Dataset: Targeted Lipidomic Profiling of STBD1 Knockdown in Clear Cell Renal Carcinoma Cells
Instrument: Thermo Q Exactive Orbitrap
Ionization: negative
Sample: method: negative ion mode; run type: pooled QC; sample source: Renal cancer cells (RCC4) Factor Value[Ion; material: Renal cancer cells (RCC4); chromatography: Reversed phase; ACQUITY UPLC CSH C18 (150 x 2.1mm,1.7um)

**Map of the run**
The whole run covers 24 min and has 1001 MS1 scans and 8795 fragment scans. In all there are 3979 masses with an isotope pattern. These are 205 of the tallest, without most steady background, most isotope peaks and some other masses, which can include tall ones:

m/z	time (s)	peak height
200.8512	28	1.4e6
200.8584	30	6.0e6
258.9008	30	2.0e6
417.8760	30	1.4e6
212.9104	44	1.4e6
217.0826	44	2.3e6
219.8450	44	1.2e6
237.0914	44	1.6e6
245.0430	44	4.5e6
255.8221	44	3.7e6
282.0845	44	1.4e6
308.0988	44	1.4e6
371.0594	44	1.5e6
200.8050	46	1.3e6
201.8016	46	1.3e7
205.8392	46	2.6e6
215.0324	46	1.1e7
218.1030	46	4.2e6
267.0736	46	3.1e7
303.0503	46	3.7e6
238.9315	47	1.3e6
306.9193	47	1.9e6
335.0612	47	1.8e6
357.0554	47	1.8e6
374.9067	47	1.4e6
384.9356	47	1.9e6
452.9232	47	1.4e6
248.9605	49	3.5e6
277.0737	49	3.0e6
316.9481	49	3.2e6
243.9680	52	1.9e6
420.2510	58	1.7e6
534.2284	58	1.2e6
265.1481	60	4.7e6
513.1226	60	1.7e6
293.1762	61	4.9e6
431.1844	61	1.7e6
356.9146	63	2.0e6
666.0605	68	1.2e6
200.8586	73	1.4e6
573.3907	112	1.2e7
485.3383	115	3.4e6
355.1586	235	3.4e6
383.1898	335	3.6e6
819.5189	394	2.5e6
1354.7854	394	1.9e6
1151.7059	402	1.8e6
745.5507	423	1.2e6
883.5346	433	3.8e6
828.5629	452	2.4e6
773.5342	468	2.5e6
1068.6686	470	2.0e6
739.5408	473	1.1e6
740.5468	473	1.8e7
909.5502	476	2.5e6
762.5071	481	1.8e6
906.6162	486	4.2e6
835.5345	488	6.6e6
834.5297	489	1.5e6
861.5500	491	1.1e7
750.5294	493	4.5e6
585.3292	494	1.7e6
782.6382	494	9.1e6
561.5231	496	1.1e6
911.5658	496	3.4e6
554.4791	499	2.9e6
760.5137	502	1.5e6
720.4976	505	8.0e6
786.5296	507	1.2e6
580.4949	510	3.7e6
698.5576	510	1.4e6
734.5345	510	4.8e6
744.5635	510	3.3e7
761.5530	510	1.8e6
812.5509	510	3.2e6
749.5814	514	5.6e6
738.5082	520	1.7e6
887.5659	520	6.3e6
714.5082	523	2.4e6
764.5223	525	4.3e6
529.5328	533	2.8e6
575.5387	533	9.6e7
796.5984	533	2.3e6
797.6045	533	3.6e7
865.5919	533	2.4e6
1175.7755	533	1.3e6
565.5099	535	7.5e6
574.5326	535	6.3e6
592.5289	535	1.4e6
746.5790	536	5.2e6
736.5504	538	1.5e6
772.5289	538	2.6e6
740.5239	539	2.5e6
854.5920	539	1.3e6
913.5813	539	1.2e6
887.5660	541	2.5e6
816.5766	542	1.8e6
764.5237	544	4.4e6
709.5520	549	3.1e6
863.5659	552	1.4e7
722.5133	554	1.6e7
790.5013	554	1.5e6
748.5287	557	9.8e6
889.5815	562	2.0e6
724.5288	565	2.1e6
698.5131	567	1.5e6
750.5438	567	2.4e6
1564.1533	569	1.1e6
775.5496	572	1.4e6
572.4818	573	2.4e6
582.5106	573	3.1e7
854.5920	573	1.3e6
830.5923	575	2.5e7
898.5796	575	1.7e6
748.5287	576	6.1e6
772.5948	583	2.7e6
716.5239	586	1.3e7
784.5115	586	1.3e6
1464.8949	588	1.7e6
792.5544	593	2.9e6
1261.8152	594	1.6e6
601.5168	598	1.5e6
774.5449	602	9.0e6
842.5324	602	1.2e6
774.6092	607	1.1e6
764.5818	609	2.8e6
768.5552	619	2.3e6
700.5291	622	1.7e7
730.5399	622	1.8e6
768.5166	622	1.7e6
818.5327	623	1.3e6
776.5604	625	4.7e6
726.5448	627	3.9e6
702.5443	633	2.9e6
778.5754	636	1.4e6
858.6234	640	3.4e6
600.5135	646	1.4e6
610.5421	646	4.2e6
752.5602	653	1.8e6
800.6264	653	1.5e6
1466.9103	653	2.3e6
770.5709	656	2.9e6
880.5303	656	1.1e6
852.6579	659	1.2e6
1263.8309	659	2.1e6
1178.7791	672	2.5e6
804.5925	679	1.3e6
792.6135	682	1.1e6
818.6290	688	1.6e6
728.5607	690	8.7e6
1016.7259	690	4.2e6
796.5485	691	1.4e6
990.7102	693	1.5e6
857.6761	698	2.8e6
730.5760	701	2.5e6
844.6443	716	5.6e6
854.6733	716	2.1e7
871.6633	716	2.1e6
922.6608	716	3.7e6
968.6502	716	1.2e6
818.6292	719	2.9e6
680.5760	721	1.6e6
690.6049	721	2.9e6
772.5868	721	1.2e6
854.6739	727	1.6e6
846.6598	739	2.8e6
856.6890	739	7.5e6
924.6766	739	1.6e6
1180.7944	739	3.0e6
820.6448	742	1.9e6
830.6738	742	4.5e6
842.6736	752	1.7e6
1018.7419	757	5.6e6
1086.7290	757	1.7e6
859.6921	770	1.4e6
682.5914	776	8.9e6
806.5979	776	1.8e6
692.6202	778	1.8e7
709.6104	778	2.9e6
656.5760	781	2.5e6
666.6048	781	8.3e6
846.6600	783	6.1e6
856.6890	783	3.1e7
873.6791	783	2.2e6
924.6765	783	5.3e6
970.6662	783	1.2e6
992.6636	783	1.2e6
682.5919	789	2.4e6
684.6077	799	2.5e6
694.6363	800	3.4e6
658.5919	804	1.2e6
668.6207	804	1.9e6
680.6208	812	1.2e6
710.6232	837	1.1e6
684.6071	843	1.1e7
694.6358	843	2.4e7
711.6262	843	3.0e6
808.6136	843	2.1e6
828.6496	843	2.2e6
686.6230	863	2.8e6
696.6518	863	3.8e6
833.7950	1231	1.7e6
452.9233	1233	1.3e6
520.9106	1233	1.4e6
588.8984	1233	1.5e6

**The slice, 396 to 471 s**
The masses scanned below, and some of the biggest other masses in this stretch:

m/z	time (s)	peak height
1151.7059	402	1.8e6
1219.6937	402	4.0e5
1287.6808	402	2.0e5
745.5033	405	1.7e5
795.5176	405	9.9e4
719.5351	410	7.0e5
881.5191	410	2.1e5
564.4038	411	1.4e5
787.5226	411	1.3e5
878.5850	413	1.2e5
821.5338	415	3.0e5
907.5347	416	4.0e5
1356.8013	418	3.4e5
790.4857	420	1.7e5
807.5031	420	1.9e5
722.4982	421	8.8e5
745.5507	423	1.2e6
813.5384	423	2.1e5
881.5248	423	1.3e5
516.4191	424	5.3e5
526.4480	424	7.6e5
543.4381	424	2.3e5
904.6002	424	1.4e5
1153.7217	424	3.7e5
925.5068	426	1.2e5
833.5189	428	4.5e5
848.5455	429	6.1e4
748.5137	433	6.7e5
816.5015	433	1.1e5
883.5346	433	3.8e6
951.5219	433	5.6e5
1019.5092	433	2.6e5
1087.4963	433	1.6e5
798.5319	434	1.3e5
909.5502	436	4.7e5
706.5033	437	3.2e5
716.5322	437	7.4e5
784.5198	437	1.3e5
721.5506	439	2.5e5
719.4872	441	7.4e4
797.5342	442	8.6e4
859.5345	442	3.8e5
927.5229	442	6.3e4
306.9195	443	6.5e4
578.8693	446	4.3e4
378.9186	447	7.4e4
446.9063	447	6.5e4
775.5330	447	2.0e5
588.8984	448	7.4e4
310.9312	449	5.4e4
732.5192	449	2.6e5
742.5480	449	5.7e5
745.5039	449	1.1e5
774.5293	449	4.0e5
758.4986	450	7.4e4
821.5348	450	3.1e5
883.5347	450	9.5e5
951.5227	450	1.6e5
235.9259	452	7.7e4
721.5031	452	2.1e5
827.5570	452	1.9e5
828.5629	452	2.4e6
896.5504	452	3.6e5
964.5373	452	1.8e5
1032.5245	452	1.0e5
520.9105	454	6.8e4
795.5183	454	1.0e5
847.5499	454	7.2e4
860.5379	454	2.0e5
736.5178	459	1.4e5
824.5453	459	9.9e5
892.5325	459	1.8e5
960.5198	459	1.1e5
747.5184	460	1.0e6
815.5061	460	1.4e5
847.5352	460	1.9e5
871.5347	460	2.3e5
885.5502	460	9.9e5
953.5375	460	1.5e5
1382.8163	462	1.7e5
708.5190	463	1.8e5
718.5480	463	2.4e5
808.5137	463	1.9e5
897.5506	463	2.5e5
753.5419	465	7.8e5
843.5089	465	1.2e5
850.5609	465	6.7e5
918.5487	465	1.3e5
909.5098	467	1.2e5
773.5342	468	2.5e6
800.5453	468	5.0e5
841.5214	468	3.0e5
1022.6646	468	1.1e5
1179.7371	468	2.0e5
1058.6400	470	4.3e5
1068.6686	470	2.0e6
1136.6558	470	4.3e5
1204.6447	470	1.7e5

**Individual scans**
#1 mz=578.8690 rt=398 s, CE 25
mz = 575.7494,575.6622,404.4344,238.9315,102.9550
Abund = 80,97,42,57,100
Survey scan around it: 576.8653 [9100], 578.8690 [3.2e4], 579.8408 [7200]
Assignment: Likely inorganic or metal-containing ion. Confidence 0.65.

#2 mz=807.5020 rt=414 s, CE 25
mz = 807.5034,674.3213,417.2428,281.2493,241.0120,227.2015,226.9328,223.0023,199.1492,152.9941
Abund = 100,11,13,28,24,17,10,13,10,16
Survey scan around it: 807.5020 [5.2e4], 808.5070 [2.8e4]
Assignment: Lipid: PI 14:0_18:1 (C41H77O13P, [M-H]-).
Fragment ions: 807.5034 C41H76O13P- (precursor) | 417.2428 C28H33O3- | 281.2493 C18H33O2- | 241.0120 C6H10O8P- | 227.2015 C14H27O2- | 223.0023 C6H8O7P- | 199.1492 C15H19-

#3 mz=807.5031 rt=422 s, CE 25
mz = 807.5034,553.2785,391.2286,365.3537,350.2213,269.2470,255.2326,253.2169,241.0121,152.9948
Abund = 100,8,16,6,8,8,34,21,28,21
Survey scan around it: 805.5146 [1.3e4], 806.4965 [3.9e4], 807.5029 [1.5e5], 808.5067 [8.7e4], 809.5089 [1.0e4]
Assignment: PI 16:0_16:1, C41H77O13P, [M-H]-; phosphatidylinositol by its class-specific fragments.
Fragment ions: 807.5034 C41H76O13P- (precursor) | 553.2785 C25H46O11P- | 391.2286 C26H31O3- | 255.2326 C16H31O2- | 253.2169 C16H29O2- | 241.0121 C6H10O8P-

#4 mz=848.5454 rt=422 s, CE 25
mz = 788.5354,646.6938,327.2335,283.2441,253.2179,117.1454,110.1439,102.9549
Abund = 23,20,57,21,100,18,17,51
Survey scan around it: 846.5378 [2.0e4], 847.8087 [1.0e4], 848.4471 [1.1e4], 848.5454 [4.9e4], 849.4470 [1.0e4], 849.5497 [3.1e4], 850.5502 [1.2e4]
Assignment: [M+HCOO]- of PC 38:7, C46H78NO8P. Confidence 0.92.
Fragment ions: 788.5354 C46H77O8P-• | 327.2335 C22H31O2- | 253.2179 C16H29O2-

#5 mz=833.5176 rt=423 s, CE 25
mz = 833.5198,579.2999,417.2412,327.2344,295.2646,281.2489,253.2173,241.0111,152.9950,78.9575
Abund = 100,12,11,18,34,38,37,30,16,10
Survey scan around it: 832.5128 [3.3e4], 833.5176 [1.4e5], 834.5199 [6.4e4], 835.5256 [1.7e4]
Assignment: Fragments are those of a phosphatidylinositol. Mass fits PI 16:1_18:1, C43H79O13P, as [M-H]-.
Fragment ions: 833.5198 C43H78O13P- (precursor) | 417.2412 C21H38O6P- | 295.2646 C19H35O2- | 281.2489 C18H33O2- | 253.2173 C16H29O2- | 241.0111 C6H10O8P- | 152.9950 C3H6O5P-

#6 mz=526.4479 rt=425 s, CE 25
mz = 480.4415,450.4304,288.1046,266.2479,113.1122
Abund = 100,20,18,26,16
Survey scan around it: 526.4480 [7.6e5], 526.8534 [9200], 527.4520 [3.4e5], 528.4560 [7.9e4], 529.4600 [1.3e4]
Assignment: The ion is C31H60NO5-. Confidence 0.97.
Fragment ions: 480.4415 C30H58NO3- (loss of CH2O2) | 450.4304 C29H56NO2- (loss of C2H4O3) | 266.2479 C17H32NO-

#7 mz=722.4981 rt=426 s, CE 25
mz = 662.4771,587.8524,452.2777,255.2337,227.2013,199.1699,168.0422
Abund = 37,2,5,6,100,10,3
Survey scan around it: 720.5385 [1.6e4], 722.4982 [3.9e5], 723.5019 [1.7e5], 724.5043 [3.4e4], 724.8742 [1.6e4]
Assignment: [M+HCOO]- of PC 14:0_14:0, C36H72NO8P (rule-based lipid annotation).
Fragment ions: 662.4771 C35H69NO8P- (loss of C2H4O2) | 452.2777 C21H43NO7P- | 255.2337 C16H31O2- | 227.2013 C14H27O2- | 199.1699 C12H23O2-

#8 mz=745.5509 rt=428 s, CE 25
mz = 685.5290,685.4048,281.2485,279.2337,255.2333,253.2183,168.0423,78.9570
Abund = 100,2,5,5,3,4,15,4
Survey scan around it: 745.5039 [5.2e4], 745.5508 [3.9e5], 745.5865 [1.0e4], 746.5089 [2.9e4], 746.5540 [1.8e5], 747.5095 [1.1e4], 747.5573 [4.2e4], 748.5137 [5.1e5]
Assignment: SM 34:2;O2, C39H77N2O6P, [M+HCOO]-; sphingomyelin by its class-specific fragments. Sum composition; the individual chains are not resolved.
Fragment ions: 685.5290 C38H74N2O6P- (loss of C2H4O2) | 281.2485 C18H33O2- | 279.2337 C18H31O2- | 168.0423 C4H11NO4P-

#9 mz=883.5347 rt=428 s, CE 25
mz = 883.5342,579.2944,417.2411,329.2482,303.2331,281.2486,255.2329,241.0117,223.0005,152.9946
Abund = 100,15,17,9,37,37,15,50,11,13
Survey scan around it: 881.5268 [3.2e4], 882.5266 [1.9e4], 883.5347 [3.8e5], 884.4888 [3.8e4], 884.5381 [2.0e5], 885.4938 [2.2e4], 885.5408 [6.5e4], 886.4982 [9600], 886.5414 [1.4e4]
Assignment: The fragments point to phosphatidylinositol: PI 18:1_20:4, C47H81O13P, [M-H]-. Chain lengths come from the fragments; sn-positions and double-bond positions are open.
Fragment ions: 883.5342 C47H80O13P- (precursor) | 579.2944 C27H48O11P- | 417.2411 C21H38O6P- | 329.2482 C22H33O2- | 303.2331 C20H31O2- | 281.2486 C18H33O2- | 255.2329 C16H31O2- | 241.0117 C6H10O8P- | 223.0005 C6H8O7P-

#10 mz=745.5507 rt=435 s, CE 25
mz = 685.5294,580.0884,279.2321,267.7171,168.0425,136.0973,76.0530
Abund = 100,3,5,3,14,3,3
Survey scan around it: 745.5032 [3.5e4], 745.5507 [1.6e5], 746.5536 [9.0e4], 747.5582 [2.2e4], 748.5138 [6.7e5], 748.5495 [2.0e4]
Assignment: Level 3: SM 34:2;O2 | C39H77N2O6P | [M+HCOO]-. Only the total of carbons and double bonds is known.
Fragment ions: 685.5294 C38H74N2O6P- (loss of C2H4O2) | 279.2321 C18H31O2- | 168.0425 C4H11NO4P-

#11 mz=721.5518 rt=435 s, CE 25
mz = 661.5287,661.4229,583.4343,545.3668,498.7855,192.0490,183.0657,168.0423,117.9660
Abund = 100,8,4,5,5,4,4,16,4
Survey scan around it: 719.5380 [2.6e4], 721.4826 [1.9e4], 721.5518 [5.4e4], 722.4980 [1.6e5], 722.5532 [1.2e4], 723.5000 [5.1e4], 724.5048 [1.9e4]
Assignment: SM 32:0;O2, C37H77N2O6P, [M+HCOO]-; sphingomyelin by its class-specific fragments. Sum composition; the individual chains are not resolved.
Fragment ions: 661.5287 C36H74N2O6P- (loss of C2H4O2) | 583.4343 C30H64O8P- | 168.0423 C4H11NO4P-

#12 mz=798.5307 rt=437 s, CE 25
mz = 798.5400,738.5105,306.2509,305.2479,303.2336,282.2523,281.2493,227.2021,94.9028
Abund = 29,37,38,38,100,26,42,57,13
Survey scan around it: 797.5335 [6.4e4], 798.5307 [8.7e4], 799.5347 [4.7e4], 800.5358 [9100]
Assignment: Level 3: PC 14:0_20:4 | C42H76NO8P | [M+HCOO]-.
Fragment ions: 305.2479 C20H33O2- | 303.2336 C20H31O2- | 281.2493 C18H33O2- | 227.2021 C14H27O2-

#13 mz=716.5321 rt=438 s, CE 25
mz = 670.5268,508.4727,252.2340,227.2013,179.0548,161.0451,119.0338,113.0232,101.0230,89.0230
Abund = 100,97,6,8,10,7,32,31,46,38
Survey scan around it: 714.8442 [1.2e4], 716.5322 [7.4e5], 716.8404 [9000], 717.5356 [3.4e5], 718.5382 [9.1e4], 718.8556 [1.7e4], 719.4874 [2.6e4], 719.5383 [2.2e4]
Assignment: The ion is C39H74NO10-. Confidence 0.99.
Fragment ions: 670.5268 C38H72NO8- (loss of CH2O2) | 508.4727 C32H62NO3- | 252.2340 C16H30NO- | 227.2013 C14H27O2- | 161.0451 C6H9O5-

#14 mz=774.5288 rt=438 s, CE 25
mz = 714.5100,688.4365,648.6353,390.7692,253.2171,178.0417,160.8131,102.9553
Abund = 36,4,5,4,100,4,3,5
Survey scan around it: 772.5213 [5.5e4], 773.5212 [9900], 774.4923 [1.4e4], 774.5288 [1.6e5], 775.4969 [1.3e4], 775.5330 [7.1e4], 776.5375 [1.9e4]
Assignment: Level 3: PC 16:1_16:1 | C40H76NO8P | [M+HCOO]-. Chain lengths come from the fragments; sn-positions and double-bond positions are open.
Fragment ions: 253.2171 C16H29O2-

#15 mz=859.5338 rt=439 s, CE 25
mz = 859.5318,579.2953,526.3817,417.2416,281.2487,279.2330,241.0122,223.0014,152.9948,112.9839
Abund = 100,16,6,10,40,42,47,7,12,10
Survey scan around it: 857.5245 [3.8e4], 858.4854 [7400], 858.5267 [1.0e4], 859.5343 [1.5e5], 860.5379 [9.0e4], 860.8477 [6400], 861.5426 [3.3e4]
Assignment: Lipid: PI 18:1_18:2 (C45H81O13P, [M-H]-).
Fragment ions: 859.5318 C45H80O13P- (precursor) | 579.2953 C27H48O11P- | 417.2416 C21H38O6P- | 281.2487 C18H33O2- | 279.2330 C18H31O2- | 241.0122 C6H10O8P- | 223.0014 C6H8O7P- | 152.9948 C3H6O5P-

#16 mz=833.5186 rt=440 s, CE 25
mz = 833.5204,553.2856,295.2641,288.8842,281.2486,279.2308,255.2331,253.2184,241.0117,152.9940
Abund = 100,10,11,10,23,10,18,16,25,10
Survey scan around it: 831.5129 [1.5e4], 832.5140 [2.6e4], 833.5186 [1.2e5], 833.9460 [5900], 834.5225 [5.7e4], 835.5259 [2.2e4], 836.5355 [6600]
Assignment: The fragments point to phosphatidylinositol: PI 16:1_18:1, C43H79O13P, [M-H]-.
Fragment ions: 833.5204 C43H78O13P- (precursor) | 295.2641 C19H35O2- | 281.2486 C18H33O2- | 255.2331 C16H31O2- | 241.0117 C6H10O8P-

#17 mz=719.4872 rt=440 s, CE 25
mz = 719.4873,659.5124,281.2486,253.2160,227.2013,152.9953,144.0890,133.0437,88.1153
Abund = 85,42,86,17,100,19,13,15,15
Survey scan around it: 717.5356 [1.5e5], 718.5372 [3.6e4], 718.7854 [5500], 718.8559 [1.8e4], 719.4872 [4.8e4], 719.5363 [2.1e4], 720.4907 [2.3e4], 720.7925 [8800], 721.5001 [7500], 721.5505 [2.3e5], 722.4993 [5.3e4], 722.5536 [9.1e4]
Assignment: PG 14:0_18:1, C38H73O10P, [M-H]-; phosphatidylglycerol (or its isomer BMP) by its class-specific fragments.
Fragment ions: 719.4873 C38H72O10P- (precursor) | 281.2486 C18H33O2- | 227.2013 C14H27O2- | 152.9953 C3H6O5P-

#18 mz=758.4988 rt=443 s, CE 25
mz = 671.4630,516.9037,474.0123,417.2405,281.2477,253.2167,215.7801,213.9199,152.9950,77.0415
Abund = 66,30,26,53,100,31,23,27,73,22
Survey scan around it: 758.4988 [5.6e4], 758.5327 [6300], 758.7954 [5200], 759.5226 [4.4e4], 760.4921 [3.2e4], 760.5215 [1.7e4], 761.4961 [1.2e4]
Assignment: Level 3: PS 16:1_18:1 | C40H74NO10P | [M-H]-. Double-bond positions are not determined.
Fragment ions: 417.2405 C21H38O6P- | 281.2477 C18H33O2- | 253.2167 C16H29O2- | 152.9950 C3H6O5P-

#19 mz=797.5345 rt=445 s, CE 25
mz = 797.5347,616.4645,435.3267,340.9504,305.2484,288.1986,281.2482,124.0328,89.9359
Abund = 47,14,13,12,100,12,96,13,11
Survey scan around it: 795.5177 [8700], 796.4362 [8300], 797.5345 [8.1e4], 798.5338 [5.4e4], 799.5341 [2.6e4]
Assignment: Likely formula C44H79O10P ([M-H]-, ion C44H78O10P-). Confidence 0.94.
Fragment ions: 797.5347 C44H78O10P- (precursor) | 435.3267 C30H43O2- | 305.2484 C20H33O2- | 281.2482 C18H33O2-

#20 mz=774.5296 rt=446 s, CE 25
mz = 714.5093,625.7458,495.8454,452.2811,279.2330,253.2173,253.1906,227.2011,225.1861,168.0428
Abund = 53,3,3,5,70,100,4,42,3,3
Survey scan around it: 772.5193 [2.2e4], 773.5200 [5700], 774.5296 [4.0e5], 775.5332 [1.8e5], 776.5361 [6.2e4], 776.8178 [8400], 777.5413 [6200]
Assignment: Level 3: PC 32:2 | C40H76NO8P | [M+HCOO]-. Only the total of carbons and double bonds is known.
Fragment ions: 714.5093 C39H73NO8P- (loss of C2H4O2) | 279.2330 C18H31O2- | 253.2173 C16H29O2- | 227.2011 C14H27O2-

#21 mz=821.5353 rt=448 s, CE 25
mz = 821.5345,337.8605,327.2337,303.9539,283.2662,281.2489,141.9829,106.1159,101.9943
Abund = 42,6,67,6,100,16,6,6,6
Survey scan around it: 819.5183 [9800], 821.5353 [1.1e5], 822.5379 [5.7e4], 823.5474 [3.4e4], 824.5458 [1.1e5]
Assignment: The ion is C46H78O10P-.

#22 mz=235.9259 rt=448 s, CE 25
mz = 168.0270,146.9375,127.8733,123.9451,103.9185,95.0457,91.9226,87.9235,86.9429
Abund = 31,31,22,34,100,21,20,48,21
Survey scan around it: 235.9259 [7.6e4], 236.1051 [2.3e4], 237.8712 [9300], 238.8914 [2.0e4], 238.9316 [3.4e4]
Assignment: Likely inorganic or metal-containing ion. Confidence 0.80.

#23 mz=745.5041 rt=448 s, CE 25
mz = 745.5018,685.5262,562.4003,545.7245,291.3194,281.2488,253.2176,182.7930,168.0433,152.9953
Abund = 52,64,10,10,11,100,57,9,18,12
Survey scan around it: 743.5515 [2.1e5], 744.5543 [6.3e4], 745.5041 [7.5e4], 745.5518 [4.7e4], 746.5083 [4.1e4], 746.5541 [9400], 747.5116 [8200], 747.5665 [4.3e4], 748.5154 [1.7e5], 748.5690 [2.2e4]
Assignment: Lipid: PG 16:1_18:1 (C40H75O10P, [M-H]-).
Fragment ions: 745.5018 C40H74O10P- (precursor) | 281.2488 C18H33O2- | 253.2176 C16H29O2- | 168.0433 C8H8O4-• | 152.9953 C3H6O5P-

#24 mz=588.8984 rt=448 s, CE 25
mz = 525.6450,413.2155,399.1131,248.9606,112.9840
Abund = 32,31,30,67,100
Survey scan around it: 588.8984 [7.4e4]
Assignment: Likely inorganic or metal-containing ion. Confidence 0.65.

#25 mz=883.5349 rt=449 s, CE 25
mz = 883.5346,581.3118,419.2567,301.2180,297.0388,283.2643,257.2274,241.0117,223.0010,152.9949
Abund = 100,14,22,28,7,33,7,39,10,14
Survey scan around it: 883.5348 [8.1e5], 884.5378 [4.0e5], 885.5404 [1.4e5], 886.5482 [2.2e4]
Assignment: phosphatidylinositol; PI 18:0_20:5; C47H81O13P; [M-H]-. Chain lengths come from the fragments; sn-positions and double-bond positions are open.
Fragment ions: 883.5346 C47H80O13P- (precursor) | 419.2567 C21H40O6P- | 301.2180 C20H29O2- | 297.0388 C9H14O9P- | 283.2643 C18H35O2- | 257.2274 C19H29- | 241.0117 C6H10O8P- | 223.0010 C6H8O7P- | 152.9949 C3H6O5P-

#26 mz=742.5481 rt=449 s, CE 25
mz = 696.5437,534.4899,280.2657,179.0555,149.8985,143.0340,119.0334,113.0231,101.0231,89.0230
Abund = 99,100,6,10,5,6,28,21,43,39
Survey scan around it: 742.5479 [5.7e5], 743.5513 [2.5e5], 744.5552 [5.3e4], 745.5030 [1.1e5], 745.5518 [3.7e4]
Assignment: The ion is C41H76NO10-. Confidence 0.98.
Fragment ions: 696.5437 C40H74NO8- (loss of CH2O2) | 534.4899 C34H64NO3- | 179.0555 C6H11O6- | 143.0340 C6H7O4-

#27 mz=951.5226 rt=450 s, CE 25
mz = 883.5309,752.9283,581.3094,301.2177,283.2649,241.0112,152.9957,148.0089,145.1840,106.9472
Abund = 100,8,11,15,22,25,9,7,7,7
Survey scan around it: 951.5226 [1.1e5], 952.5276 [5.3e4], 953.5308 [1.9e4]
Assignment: Appears at about the same time as scan 25, and together they fit one molecule, C47H81O13P, as [M-H]- there and [M-H+HCOONa]- here. Tentatively the lipid PI 38:5 (C47H81O13P, [M-H+HCOONa]-). This ion alone may not settle the call. Confidence 0.61.
Fragment ions: 301.2177 C20H29O2- | 283.2649 C18H35O2-

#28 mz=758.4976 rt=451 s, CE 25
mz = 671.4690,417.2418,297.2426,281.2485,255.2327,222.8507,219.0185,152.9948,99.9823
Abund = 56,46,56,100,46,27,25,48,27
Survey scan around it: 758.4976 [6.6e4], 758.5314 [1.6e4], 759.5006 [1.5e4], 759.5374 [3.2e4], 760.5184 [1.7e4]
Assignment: Likely formula C40H74NO10P ([M-H]-, ion C40H73NO10P-). This scan alone may not settle the call. Confidence 0.85.
Fragment ions: 417.2418 C21H38O6P- | 297.2426 C18H33O3- | 281.2485 C18H33O2- | 255.2327 C16H31O2-

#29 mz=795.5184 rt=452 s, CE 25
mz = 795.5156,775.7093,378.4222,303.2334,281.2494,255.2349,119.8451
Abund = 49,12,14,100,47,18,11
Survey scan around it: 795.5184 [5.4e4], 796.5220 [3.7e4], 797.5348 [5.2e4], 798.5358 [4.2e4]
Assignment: The ion is C44H76O10P-. Confidence 0.99.
Fragment ions: 795.5156 C44H76O10P- (precursor) | 303.2334 C20H31O2- | 281.2494 C18H33O2-

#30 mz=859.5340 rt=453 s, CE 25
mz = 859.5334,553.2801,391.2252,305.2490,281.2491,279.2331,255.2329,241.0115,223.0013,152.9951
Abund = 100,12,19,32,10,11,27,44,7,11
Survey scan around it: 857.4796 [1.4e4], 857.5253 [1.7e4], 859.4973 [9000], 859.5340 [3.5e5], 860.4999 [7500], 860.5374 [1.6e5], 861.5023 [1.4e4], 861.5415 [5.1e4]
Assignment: Level 3: PI 36:3 | C45H81O13P | [M-H]-.
Fragment ions: 859.5334 C45H80O13P- (precursor) | 391.2252 C19H36O6P- | 305.2490 C20H33O2- | 281.2491 C18H33O2- | 279.2331 C18H31O2- | 255.2329 C16H31O2- | 241.0115 C6H10O8P- | 223.0013 C6H8O7P- | 152.9951 C3H6O5P-

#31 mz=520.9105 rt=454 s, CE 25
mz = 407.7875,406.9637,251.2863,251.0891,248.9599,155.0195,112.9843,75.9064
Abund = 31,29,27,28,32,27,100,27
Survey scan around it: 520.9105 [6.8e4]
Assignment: Likely inorganic or metal-containing ion. Confidence 0.65.

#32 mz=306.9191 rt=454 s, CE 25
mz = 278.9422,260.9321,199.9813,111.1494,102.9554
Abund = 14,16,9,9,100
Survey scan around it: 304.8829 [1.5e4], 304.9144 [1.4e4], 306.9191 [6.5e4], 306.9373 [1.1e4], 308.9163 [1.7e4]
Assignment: Likely inorganic or metal-containing ion. Confidence 0.80.

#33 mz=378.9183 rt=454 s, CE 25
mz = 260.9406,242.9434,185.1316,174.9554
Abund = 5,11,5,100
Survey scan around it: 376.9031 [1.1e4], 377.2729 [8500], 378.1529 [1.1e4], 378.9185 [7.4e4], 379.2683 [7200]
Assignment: Likely inorganic or metal-containing ion. Confidence 0.65.

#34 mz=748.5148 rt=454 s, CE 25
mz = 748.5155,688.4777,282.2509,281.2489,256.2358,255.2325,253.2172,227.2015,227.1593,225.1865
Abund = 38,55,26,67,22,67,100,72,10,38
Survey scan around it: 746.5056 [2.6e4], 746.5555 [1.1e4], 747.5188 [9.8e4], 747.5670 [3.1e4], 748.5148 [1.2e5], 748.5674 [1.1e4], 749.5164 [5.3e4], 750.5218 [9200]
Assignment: Tentative composition C39H75NO10P-. Confidence 0.64. Class: Glycerophospholipids.
Fragment ions: 748.5155 C39H75NO10P- (precursor) | 281.2489 C18H33O2- | 255.2325 C16H31O2- | 253.2172 C16H29O2- | 227.2015 C14H27O2- | 225.1865 C14H25O2-

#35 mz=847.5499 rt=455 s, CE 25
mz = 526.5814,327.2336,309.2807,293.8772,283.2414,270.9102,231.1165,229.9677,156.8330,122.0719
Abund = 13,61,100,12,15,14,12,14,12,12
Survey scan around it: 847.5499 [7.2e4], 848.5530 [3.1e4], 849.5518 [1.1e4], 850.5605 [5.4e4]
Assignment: Tentative composition C48H80O10P-. Confidence 0.88. Class: Glycerophospholipids. This scan alone may not settle the call.
Fragment ions: 327.2336 C22H31O2- | 309.2807 C20H37O2-

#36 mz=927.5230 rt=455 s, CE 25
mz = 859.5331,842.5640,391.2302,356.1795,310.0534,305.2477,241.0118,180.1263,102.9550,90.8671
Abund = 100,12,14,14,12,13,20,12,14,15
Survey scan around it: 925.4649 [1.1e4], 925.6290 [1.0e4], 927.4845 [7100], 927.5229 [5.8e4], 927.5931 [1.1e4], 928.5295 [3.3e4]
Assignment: This mass peaks at the same time as that of scan 15, and the two masses fit one molecule, C45H81O13P, as [M-H]- there and [M-H+HCOONa]- here. So this ion is probably C46H81NaO15P-.
Fragment ions: 391.2302 C17H36NaO8- | 305.2477 C20H33O2-

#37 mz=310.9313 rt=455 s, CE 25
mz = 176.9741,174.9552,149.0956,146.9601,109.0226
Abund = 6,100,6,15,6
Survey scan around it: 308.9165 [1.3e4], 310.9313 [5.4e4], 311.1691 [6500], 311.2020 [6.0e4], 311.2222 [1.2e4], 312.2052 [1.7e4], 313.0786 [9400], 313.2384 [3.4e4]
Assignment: Likely inorganic or metal-containing ion. Confidence 0.65. The spectrum may be mixed.

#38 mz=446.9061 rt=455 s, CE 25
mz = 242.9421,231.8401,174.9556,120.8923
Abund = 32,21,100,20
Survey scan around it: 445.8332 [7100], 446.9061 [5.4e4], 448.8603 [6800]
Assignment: Likely inorganic or metal-containing ion. Confidence 0.65.

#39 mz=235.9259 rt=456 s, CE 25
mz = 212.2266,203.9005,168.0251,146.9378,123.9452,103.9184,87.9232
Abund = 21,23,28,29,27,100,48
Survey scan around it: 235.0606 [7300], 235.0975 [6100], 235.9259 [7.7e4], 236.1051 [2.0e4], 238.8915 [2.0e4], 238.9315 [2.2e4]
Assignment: Likely inorganic or metal-containing ion. Confidence 0.80.

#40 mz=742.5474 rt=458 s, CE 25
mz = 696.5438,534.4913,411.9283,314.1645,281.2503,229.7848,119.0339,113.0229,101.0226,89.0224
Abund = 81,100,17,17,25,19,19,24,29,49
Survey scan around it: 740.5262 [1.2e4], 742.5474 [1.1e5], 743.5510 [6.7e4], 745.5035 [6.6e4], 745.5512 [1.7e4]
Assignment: The ion is C41H76NO10-.

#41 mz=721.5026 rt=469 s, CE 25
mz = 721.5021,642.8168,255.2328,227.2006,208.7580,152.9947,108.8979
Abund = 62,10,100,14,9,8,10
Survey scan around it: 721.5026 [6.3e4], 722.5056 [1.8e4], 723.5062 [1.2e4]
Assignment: Fragments are those of a phosphatidylglycerol (or its isomer BMP). Mass fits PG 16:0_16:0, C38H75O10P, as [M-H]-.
Fragment ions: 721.5021 C38H74O10P- (precursor) | 255.2328 C16H31O2-

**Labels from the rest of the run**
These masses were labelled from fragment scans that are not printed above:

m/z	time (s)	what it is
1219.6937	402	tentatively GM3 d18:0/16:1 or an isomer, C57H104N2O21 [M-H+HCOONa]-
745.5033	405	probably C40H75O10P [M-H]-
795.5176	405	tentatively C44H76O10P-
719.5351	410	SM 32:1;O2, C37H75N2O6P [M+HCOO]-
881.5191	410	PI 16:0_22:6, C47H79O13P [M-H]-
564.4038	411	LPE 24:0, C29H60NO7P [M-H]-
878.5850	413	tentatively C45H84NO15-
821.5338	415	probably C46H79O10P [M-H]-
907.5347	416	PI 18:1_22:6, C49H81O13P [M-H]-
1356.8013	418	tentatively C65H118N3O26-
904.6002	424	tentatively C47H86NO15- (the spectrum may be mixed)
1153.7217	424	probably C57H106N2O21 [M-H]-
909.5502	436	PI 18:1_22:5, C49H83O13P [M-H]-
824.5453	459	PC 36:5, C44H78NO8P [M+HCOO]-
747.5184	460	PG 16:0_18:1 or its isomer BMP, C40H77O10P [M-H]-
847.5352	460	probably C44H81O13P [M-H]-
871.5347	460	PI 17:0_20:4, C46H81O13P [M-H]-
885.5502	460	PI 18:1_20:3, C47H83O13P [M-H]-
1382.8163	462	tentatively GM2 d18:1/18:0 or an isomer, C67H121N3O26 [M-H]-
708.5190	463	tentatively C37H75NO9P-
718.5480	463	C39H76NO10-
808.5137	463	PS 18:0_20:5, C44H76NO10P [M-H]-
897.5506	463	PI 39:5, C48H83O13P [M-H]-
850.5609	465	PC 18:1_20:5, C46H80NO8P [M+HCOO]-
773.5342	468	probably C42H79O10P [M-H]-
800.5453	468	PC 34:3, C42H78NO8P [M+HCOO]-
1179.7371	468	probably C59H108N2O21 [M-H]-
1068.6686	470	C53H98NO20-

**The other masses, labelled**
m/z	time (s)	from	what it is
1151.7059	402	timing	probably [M-H]- of the molecule that gives 1219.6937 (tentatively GM3 d18:0/16:1 or an isomer)
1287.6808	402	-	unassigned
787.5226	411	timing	probably [M+HCOO+HCOONa]- of the molecule that gives 719.5351 (SM 32:1;O2)
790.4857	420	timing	probably [M+HCOO+HCOONa]- of the molecule that gives 722.4982 (PC 14:0_14:0)
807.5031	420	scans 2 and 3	PI 14:0_18:1, C41H77O13P [M-H]-
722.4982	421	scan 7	PC 14:0_14:0, C36H72NO8P [M+HCOO]-
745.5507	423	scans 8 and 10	SM 34:2;O2, C39H77N2O6P [M+HCOO]-
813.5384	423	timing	probably [M+HCOO+HCOONa]- of the molecule that gives 745.5507 (SM 34:2;O2)
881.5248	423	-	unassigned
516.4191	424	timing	probably [M+Cl]- of the molecule that gives 526.4480 (C30H59NO3)
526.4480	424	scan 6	C31H60NO5-, which with 516.4191 and 543.4381 fits [M+HCOO]- of C30H59NO3
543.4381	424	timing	probably [M+NO3]- of the molecule that gives 526.4480 (C30H59NO3)
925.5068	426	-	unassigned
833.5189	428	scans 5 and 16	PI 16:1_18:1, C43H79O13P [M-H]-
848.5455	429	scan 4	PC 38:7, C46H78NO8P [M+HCOO]-
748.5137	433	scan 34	tentatively C39H75NO10P-
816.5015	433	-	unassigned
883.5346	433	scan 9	PI 18:1_20:4, C47H81O13P [M-H]-
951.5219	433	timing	probably [M-H+HCOONa]- of the molecule that gives 883.5346 (PI 18:1_20:4)
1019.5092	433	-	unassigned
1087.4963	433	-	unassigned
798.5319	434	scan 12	PC 14:0_20:4, C42H76NO8P [M+HCOO]-
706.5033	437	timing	probably [M+Cl]- of the molecule that gives 716.5322 (C38H73NO8)
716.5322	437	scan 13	C39H74NO10-, which with 706.5033 and 784.5198 fits [M+HCOO]- of C38H73NO8
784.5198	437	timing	probably [M+HCOO+HCOONa]- of the molecule that gives 716.5322 (C38H73NO8)
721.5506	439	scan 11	SM 32:0;O2, C37H77N2O6P [M+HCOO]-
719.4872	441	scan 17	PG 14:0_18:1 or its isomer BMP, C38H73O10P [M-H]-
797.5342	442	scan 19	probably C44H79O10P [M-H]-
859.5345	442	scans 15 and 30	PI 18:1_18:2, C45H81O13P [M-H]-
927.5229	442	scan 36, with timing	probably [M-H+HCOONa]- of the molecule that gives 859.5345 (PI 18:1_18:2)
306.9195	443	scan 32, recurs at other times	probably an inorganic or metal-containing ion (perhaps background, or a peak's tail)
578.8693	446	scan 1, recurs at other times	probably an inorganic or metal-containing ion (perhaps background, or a peak's tail)
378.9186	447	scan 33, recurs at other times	probably an inorganic or metal-containing ion (perhaps background, or a peak's tail)
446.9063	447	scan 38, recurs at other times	probably an inorganic or metal-containing ion (perhaps background, or a peak's tail)
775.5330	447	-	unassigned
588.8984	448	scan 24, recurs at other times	probably an inorganic or metal-containing ion (perhaps background, or a peak's tail)
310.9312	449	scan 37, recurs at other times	probably an inorganic or metal-containing ion (perhaps background, or a peak's tail)
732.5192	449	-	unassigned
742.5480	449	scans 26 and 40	C41H76NO10-
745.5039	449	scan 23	PG 16:1_18:1 or its isomer BMP, C40H75O10P [M-H]-
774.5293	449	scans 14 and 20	PC 16:1_16:1, C40H76NO8P [M+HCOO]-
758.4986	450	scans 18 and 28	PS 16:1_18:1, C40H74NO10P [M-H]-
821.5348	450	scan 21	probably C46H78O10P-
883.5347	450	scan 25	PI 18:0_20:5, C47H81O13P [M-H]-
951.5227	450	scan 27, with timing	probably [M-H+HCOONa]- of the molecule that gives 883.5347 (PI 18:0_20:5)
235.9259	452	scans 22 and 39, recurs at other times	probably an inorganic or metal-containing ion (perhaps background, or a peak's tail)
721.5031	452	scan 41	PG 16:0_16:0 or its isomer BMP, C38H75O10P [M-H]-
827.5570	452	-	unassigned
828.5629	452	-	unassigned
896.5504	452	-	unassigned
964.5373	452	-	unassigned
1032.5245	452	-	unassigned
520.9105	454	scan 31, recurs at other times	probably an inorganic or metal-containing ion (perhaps background, or a peak's tail)
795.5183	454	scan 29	C44H76O10P-
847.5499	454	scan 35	tentatively C48H80O10P-
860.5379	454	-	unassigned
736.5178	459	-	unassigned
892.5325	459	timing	probably [M+HCOO+HCOONa]- of the molecule that gives 824.5453 (PC 36:5)
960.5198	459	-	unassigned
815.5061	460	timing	probably [M-H+HCOONa]- of the molecule that gives 747.5184 (PG 16:0_18:1 or its isomer BMP)
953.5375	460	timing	probably [M-H+HCOONa]- of the molecule that gives 885.5502 (PI 18:1_20:3)
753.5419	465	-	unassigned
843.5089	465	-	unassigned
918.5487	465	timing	probably [M+HCOO+HCOONa]- of the molecule that gives 850.5609 (PC 18:1_20:5)
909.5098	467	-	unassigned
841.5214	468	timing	probably [M-H+HCOONa]- of the molecule that gives 773.5342 (C42H79O10P)
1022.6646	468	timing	probably [M-H]- of the molecule that gives 1068.6686 (C52H97NO18)
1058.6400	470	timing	probably [M+Cl]- of the molecule that gives 1068.6686 (C52H97NO18)
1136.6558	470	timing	probably [M+HCOO+HCOONa]- of the molecule that gives 1068.6686 (C52H97NO18)
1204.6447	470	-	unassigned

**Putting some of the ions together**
- At 402 s, 2 masses probably come from one molecule, tentatively GM3 d18:0/16:1 or an isomer (C57H104N2O21): 1219.6937 [M-H+HCOONa]- and 1151.7059 [M-H]-.
- At 410 s, 2 masses probably come from one molecule, SM 32:1;O2 (C37H75N2O6P): 719.5351 [M+HCOO]- and 787.5226 [M+HCOO+HCOONa]-.
- At 421 s, 2 masses probably come from one molecule, PC 14:0_14:0 (C36H72NO8P): 722.4982 [M+HCOO]- and 790.4857 [M+HCOO+HCOONa]-.
- At 423 s, 2 masses probably come from one molecule, SM 34:2;O2 (C39H77N2O6P): 745.5507 [M+HCOO]- and 813.5384 [M+HCOO+HCOONa]-.
- At 424 s, 3 masses probably come from one molecule, C30H59NO3: 526.4480 [M+HCOO]-, 516.4191 [M+Cl]- and 543.4381 [M+NO3]-.
- At 433 s, 2 masses probably come from one molecule, PI 18:1_20:4 (C47H81O13P): 883.5346 [M-H]- and 951.5219 [M-H+HCOONa]-.
- At 437 s, 3 masses probably come from one molecule, C38H73NO8: 716.5322 [M+HCOO]-, 706.5033 [M+Cl]- and 784.5198 [M+HCOO+HCOONa]-.
- At 442 s, 2 masses probably come from one molecule, PI 18:1_18:2 (C45H81O13P): 859.5345 [M-H]- and 927.5229 [M-H+HCOONa]-.
- At 450 s, 2 masses probably come from one molecule, PI 18:0_20:5 (C47H81O13P): 883.5347 [M-H]- and 951.5227 [M-H+HCOONa]-.
- At 459 s, 2 masses probably come from one molecule, PC 36:5 (C44H78NO8P): 824.5453 [M+HCOO]- and 892.5325 [M+HCOO+HCOONa]-.
- At 460 s, 2 masses probably come from one molecule, PG 16:0_18:1 or its isomer BMP (C40H77O10P): 747.5184 [M-H]- and 815.5061 [M-H+HCOONa]-.
- At 460 s, 2 masses probably come from one molecule, PI 18:1_20:3 (C47H83O13P): 885.5502 [M-H]- and 953.5375 [M-H+HCOONa]-.
- At 465 s, 2 masses probably come from one molecule, PC 18:1_20:5 (C46H80NO8P): 850.5609 [M+HCOO]- and 918.5487 [M+HCOO+HCOONa]-.
- At 468 s, 2 masses probably come from one molecule, C42H79O10P: 773.5342 [M-H]- and 841.5214 [M-H+HCOONa]-.
- At 470 s, 4 masses probably come from one molecule, C52H97NO18: 1068.6686 [M+HCOO]-, 1022.6646 [M-H]-, 1058.6400 [M+Cl]- and 1136.6558 [M+HCOO+HCOONa]-.